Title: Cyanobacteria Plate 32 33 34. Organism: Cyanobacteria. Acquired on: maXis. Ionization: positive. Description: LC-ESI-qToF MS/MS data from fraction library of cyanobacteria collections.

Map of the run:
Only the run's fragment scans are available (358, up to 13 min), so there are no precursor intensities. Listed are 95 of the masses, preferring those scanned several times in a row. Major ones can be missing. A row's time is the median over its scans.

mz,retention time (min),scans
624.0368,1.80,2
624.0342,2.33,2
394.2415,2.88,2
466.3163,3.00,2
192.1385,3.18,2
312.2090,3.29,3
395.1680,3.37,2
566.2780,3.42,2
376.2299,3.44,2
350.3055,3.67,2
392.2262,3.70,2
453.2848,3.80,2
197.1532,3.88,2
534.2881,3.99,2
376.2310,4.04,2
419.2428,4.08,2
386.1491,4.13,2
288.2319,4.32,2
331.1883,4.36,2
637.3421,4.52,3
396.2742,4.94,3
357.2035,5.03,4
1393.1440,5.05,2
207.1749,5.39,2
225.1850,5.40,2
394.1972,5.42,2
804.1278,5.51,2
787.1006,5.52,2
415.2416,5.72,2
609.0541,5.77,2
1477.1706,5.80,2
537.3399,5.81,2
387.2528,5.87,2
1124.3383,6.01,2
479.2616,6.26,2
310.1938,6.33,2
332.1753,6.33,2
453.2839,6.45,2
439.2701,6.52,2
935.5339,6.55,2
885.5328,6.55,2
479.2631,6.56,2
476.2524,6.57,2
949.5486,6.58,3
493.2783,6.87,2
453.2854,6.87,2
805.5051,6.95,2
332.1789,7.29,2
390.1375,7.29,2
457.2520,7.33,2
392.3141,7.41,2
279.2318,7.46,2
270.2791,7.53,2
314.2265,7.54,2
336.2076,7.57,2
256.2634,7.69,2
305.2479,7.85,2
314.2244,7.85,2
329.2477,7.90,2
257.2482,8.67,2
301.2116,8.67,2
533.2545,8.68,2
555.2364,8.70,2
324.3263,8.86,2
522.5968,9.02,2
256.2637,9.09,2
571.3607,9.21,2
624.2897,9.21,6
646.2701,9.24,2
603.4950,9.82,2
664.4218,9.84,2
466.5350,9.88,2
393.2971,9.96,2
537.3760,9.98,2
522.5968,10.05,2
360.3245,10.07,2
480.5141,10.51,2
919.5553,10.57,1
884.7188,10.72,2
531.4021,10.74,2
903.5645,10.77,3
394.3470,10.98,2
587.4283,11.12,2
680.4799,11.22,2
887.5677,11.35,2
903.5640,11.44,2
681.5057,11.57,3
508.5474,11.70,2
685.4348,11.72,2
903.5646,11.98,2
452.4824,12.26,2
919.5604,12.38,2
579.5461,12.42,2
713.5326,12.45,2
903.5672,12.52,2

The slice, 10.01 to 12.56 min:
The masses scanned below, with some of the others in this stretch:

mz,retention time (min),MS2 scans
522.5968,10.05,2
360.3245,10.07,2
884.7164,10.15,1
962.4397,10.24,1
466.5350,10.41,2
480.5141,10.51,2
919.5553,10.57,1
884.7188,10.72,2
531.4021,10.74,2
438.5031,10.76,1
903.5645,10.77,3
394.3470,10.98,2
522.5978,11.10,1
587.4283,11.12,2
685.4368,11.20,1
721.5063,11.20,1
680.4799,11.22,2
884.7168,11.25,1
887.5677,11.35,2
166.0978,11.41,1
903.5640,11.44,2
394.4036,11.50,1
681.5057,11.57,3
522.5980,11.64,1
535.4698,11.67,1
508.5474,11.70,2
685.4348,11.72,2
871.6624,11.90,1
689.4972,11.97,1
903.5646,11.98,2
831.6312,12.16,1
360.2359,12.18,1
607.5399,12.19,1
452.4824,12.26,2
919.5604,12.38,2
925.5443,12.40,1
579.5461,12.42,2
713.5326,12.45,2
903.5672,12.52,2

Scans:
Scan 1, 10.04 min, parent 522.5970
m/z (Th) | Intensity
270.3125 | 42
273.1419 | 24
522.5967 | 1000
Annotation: Ion formula C36H76N+; adduct and structure open. This scan alone may not settle the call.

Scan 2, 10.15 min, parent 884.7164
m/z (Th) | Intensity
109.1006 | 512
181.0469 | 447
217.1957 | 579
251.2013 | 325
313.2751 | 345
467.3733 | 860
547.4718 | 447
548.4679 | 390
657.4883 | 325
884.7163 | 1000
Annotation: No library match. No confident formula. Fragments with one fitting formula: 109.1006 C8H13+.

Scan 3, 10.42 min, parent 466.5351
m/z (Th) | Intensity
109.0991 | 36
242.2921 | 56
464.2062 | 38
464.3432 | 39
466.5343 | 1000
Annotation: Tentative composition C32H68N+.

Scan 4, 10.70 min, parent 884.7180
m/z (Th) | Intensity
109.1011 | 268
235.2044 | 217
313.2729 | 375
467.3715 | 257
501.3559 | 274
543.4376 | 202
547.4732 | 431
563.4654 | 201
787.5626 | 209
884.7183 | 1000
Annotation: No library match. No confident formula. Fragments with one fitting formula: 109.1011 C8H13+.

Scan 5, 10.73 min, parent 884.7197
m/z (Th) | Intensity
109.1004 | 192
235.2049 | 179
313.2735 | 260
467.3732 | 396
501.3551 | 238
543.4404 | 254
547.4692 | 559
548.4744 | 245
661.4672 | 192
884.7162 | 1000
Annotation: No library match. No confident formula. Fragments with one fitting formula: 109.1004 C8H13+.

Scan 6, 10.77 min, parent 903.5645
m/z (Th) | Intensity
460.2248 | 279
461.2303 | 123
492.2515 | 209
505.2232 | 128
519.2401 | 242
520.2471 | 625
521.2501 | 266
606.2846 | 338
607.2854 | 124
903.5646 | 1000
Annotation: Tentative composition C55H75N4O7+. This scan alone may not settle the call.
Peak formulas, by exact mass: 903.5646 C55H75N4O7+ (precursor); 606.2846 C38H40NO6+

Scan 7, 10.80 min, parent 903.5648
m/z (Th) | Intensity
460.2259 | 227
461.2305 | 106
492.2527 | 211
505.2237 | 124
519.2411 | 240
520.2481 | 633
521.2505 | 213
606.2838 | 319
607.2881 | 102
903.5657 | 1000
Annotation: Tentative composition C55H75N4O7+. This scan alone may not settle the call.
Peak formulas, by exact mass: 903.5657 C55H75N4O7+ (precursor); 606.2838 C38H40NO6+; 520.2481 C34H34NO4+; 519.2411 C32H31N4O3+; 492.2527 C33H34NO3+

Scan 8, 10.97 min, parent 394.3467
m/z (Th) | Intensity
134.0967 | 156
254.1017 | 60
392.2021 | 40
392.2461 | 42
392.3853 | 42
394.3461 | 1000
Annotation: Tentatively DODPA, CC(C)(C)CC(C)(C)c1ccc(Nc2ccc(C(C)(C)CC(C)(C)C)cc2)cc1 or a related isomer (C28H43N, [M+H]+).

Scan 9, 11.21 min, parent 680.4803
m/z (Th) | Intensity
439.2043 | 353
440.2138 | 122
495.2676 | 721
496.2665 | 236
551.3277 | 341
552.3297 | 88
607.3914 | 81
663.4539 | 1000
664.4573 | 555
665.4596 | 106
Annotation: Likely Tris(2,4-di-tert-butylphenyl)phosphate, CC(C)(C)c1ccc(OP(=O)(Oc2ccc(C(C)(C)C)cc2C(C)(C)C)Oc2ccc(C(C)(C)C)cc2C(C)(C)C)c(C(C)(C)C)c1 (C42H63O4P, [M+NH4]+).
Peak formulas, by exact mass: 664.4573 C42H65O4P+•; 663.4539 C42H64O4P+ (loss of NH3); 607.3914 C38H56O4P+ (loss of C4H11N); 551.3277 C34H48O4P+ (loss of C8H19N); 495.2676 C30H40O4P+ (loss of C12H27N); 440.2138 C26H33O4P+•; 439.2043 C26H32O4P+
Structure candidates for C42H63O4P [M+NH4]+, most likely first: Tris(2,4-di-tert-butylphenyl)phosphate, CC(C)(C)c1ccc(OP(=O)(Oc2ccc(C(C)(C)C)cc2C(C)(C)C)Oc2ccc(C(C)(C)C)cc2C(C)(C)C)c(C(C)(C)C)c1: 78%; none of these: 22%

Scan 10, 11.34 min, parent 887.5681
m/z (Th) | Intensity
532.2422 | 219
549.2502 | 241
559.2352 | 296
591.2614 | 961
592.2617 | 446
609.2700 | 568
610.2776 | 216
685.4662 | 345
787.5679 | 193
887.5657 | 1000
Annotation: Tentative composition C55H75N4O6+.
Peak formulas, by exact mass: 887.5657 C55H75N4O6+ (precursor); 685.4662 C42H61N4O4+; 610.2776 C35H38N4O6+•; 609.2700 C35H37N4O6+; 591.2614 C35H35N4O5+; 559.2352 C34H31N4O4+; 549.2502 C33H33N4O4+; 532.2422 C30H34N3O6+
Structure candidates for C55H74N4O6 [M+H]+, most likely first: Bacteriochlorophyll B, CC=C1c2cc3[nH]c4c(c3C)C(=O)C(C(=O)OC)c4c3nc(cc4[nH]c(cc(n2)C1C)c(C(C)=O)c4C)C(C)C3CCC(=O)OCC=C(C)CCCC(C)CCCC(C)CCCC(C)C: 21%; C=Cc1c(=CO)c2cc3nc(c4c5nc(cc6[nH]c(cc1[nH]2)c(C)c6CC)=C(C)C5=C(O)C4C(=O)OC)C(CCC(=O)OCC=C(C)CCCC(C)CCCC(C)CCCC(C)C)C3C: 5%; CCC1=C(C)c2cc3[nH]c(cc4nc(c5c6[nH]c(cc1n2)c(C)c6C(=O)C5C(=O)OC)C(CCC(=O)OCC=C(C)CCCC(C)CCCC(C)CCCC(C)C)C4C)c(C)c3C(C)=O: 3%; none of these: 71%

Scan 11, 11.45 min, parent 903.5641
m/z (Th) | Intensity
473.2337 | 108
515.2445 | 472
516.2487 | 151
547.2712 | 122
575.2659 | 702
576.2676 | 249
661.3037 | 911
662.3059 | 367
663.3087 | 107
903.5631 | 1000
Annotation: Tentatively C=Cc1c(C)c2cc3nc(c4c5nc(cc6[nH]c(cc1[nH]2)c(C)c6CC)C(C)=C5C(=O)OC4(O)C(=O)OC)C(CCC(=O)OCC=C(C)CCCC(C)CCCC(C)CCCC(C)C)C3C or a related isomer (C55H74N4O7, [M+H]+). This scan alone may not settle the call.
Peak formulas, by exact mass: 903.5631 C55H75N4O7+ (precursor); 661.3037 C39H41N4O6+; 575.2659 C35H35N4O4+

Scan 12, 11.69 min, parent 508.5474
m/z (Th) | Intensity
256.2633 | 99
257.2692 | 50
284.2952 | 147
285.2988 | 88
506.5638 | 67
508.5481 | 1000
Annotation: Tentative composition C34H70NO+.
Peak formulas, by exact mass: 508.5481 C34H70NO+ (precursor); 284.2952 C18H38NO+; 256.2633 C16H34NO+
Structure candidates for C34H69NO [M+H]+, most likely first: N-hexadecyloctadecanamide, CCCCCCCCCCCCCCCCCC(=O)NCCCCCCCCCCCCCCCC: 37%; N-octadecylhexadecanamide, CCCCCCCCCCCCCCCCCCNC(=O)CCCCCCCCCCCCCCC: 19%; 3-ethyl-N-hexadecylhexadecanamide, CCCCCCCCCCCCCCCCNC(=O)CC(CC)CCCCCCCCCCCCC: 5%; none of these: 39%

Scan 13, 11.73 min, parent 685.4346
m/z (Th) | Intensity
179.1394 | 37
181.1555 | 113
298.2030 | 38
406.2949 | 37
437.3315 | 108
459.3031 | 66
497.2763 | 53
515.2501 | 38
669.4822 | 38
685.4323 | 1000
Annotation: Tentatively Tris(2,4-di-tert-butylphenyl)phosphate, CC(C)(C)c1ccc(OP(=O)(Oc2ccc(C(C)(C)C)cc2C(C)(C)C)Oc2ccc(C(C)(C)C)cc2C(C)(C)C)c(C(C)(C)C)c1 (C42H63O4P, [M+Na]+). This ion alone may not settle the call.
Peak formulas, by exact mass: 685.4323 C42H63NaO4P+ (precursor); 497.2763 C28H43NaO4P+ (loss of C14H20); 181.1555 C10H22NaO+; 179.1394 C10H20NaO+

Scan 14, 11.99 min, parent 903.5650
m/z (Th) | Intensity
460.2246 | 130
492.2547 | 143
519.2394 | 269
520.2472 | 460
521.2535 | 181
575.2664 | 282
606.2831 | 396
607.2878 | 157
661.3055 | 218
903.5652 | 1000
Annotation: Tentatively C=Cc1c(C)c2cc3nc(c4c5nc(cc6[nH]c(cc1[nH]2)c(C)c6CC)C(C)=C5C(=O)OC4(O)C(=O)OC)C(CCC(=O)OCC=C(C)CCCC(C)CCCC(C)CCCC(C)C)C3C or a related isomer (C55H74N4O7, [M+H]+). This scan alone may not settle the call.
Peak formulas, by exact mass: 903.5652 C55H75N4O7+ (precursor); 661.3055 C39H41N4O6+; 606.2831 C38H40NO6+; 575.2664 C35H35N4O4+; 492.2547 C33H34NO3+

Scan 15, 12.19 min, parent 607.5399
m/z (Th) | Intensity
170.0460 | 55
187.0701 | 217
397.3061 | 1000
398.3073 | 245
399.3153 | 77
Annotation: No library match. Formula candidates: C37H71N2O4+ 0.23.

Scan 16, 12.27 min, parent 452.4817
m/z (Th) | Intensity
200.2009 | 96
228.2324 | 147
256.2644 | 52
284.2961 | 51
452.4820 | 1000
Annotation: Ion C30H62NO+, likely [M+H]+ of C30H61NO; structure open. This scan alone may not settle the call.
Peak formulas, by exact mass: 452.4820 C30H62NO+ (precursor); 284.2961 C18H38NO+ (loss of C12H24); 256.2644 C16H34NO+ (loss of C14H28); 228.2324 C14H30NO+; 200.2009 C12H26NO+
Structure candidates for C30H61NO [M+H]+, most likely first: N-octadecyldodecanamide, CCCCCCCCCCCCCCCCCCNC(=O)CCCCCCCCCCC: 24%; N-hexadecyltetradecanamide, CCCCCCCCCCCCCCCCNC(=O)CCCCCCCCCCCCC: 15%; N-tetradecylhexadecanamide, CCCCCCCCCCCCCCCC(=O)NCCCCCCCCCCCCCC: 3%; none of these: 58%

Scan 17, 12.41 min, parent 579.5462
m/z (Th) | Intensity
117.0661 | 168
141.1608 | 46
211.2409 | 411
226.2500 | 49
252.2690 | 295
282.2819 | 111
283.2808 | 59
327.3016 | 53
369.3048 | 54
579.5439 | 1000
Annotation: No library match. Formula candidates: C36H71N2O3+ 0.23.

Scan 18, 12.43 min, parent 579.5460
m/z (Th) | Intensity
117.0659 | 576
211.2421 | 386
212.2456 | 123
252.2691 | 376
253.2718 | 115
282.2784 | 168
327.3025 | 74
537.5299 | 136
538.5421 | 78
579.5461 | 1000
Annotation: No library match. Formula candidates: C36H71N2O3+ 0.33.

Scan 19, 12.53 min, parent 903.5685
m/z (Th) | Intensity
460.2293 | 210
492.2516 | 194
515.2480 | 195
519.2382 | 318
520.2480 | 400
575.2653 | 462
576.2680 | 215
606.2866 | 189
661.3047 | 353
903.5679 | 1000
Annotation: Tentatively C=Cc1c(C)c2cc3nc(c4c5nc(cc6[nH]c(cc1[nH]2)c(C)c6CC)C(C)=C5C(=O)OC4(O)C(=O)OC)C(CCC(=O)OCC=C(C)CCCC(C)CCCC(C)CCCC(C)C)C3C or a related isomer (C55H74N4O7, [M+H]+). This scan alone may not settle the call.
Peak formulas, by exact mass: 903.5679 C55H75N4O7+ (precursor); 661.3047 C39H41N4O6+; 606.2866 C38H40NO6+; 575.2653 C35H35N4O4+; 520.2480 C34H34NO4+; 515.2480 C26H35N4O7+; 460.2293 C32H30NO2+

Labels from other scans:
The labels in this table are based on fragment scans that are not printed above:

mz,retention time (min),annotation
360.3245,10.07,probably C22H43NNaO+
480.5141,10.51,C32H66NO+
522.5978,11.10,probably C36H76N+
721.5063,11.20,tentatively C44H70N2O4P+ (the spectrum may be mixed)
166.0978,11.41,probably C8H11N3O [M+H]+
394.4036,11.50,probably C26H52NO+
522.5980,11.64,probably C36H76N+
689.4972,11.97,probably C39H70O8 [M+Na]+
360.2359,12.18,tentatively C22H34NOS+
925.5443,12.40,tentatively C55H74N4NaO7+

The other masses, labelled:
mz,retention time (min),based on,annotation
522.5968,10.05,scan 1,probably C36H76N+
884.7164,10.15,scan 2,no label
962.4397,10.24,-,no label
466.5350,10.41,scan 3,tentatively C32H68N+
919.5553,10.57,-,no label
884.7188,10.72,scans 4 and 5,no label
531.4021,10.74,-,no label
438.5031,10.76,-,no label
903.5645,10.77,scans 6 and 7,tentatively C55H75N4O7+
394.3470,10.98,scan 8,"tentatively DODPA or an isomer, C28H43N [M+H]+, usually a lab contaminant"
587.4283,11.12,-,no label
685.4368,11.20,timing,"probably [M+Na]+ of the molecule that gives 680.4799 (likely Tris(2,4-di-tert-butylphenyl)phosphate), usually a lab contaminant"
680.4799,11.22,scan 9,"likely Tris(2,4-di-tert-butylphenyl)phosphate, C42H63O4P [M+NH4]+, usually a lab contaminant"
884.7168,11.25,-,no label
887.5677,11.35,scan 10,tentatively C55H75N4O6+
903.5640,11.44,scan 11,"tentatively C=Cc1c(C)c2cc3nc(c4c5nc(cc6[nH]c(cc1[nH]2)c(C)c6CC)C(C)=C5C(=O)OC4(O)C(=O)OC)C(CCC(=O)OCC=C(C)CCCC(C)CCCC(C)CCCC(C)C)C3C or an isomer, C55H74N4O7 [M+H]+"
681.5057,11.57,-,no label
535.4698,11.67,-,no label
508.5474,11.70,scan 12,tentatively C34H70NO+
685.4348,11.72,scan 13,"tentatively Tris(2,4-di-tert-butylphenyl)phosphate, C42H63O4P [M+Na]+, usually a lab contaminant"
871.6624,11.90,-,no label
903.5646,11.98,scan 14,"tentatively C=Cc1c(C)c2cc3nc(c4c5nc(cc6[nH]c(cc1[nH]2)c(C)c6CC)C(C)=C5C(=O)OC4(O)C(=O)OC)C(CCC(=O)OCC=C(C)CCCC(C)CCCC(C)CCCC(C)C)C3C or an isomer, C55H74N4O7 [M+H]+"
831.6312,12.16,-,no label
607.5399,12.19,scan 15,no label
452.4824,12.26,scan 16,probably C30H61NO [M+H]+
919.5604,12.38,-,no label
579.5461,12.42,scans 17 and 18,no label
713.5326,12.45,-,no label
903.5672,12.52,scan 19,"tentatively C=Cc1c(C)c2cc3nc(c4c5nc(cc6[nH]c(cc1[nH]2)c(C)c6CC)C(C)=C5C(=O)OC4(O)C(=O)OC)C(CCC(=O)OCC=C(C)CCCC(C)CCCC(C)CCCC(C)C)C3C or an isomer, C55H74N4O7 [M+H]+"

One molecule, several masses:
- At 11.22 min, 2 masses probably come from one molecule, likely Tris(2,4-di-tert-butylphenyl)phosphate (C42H63O4P), usually a lab contaminant: 680.4799 [M+NH4]+ and 685.4368 [M+Na]+.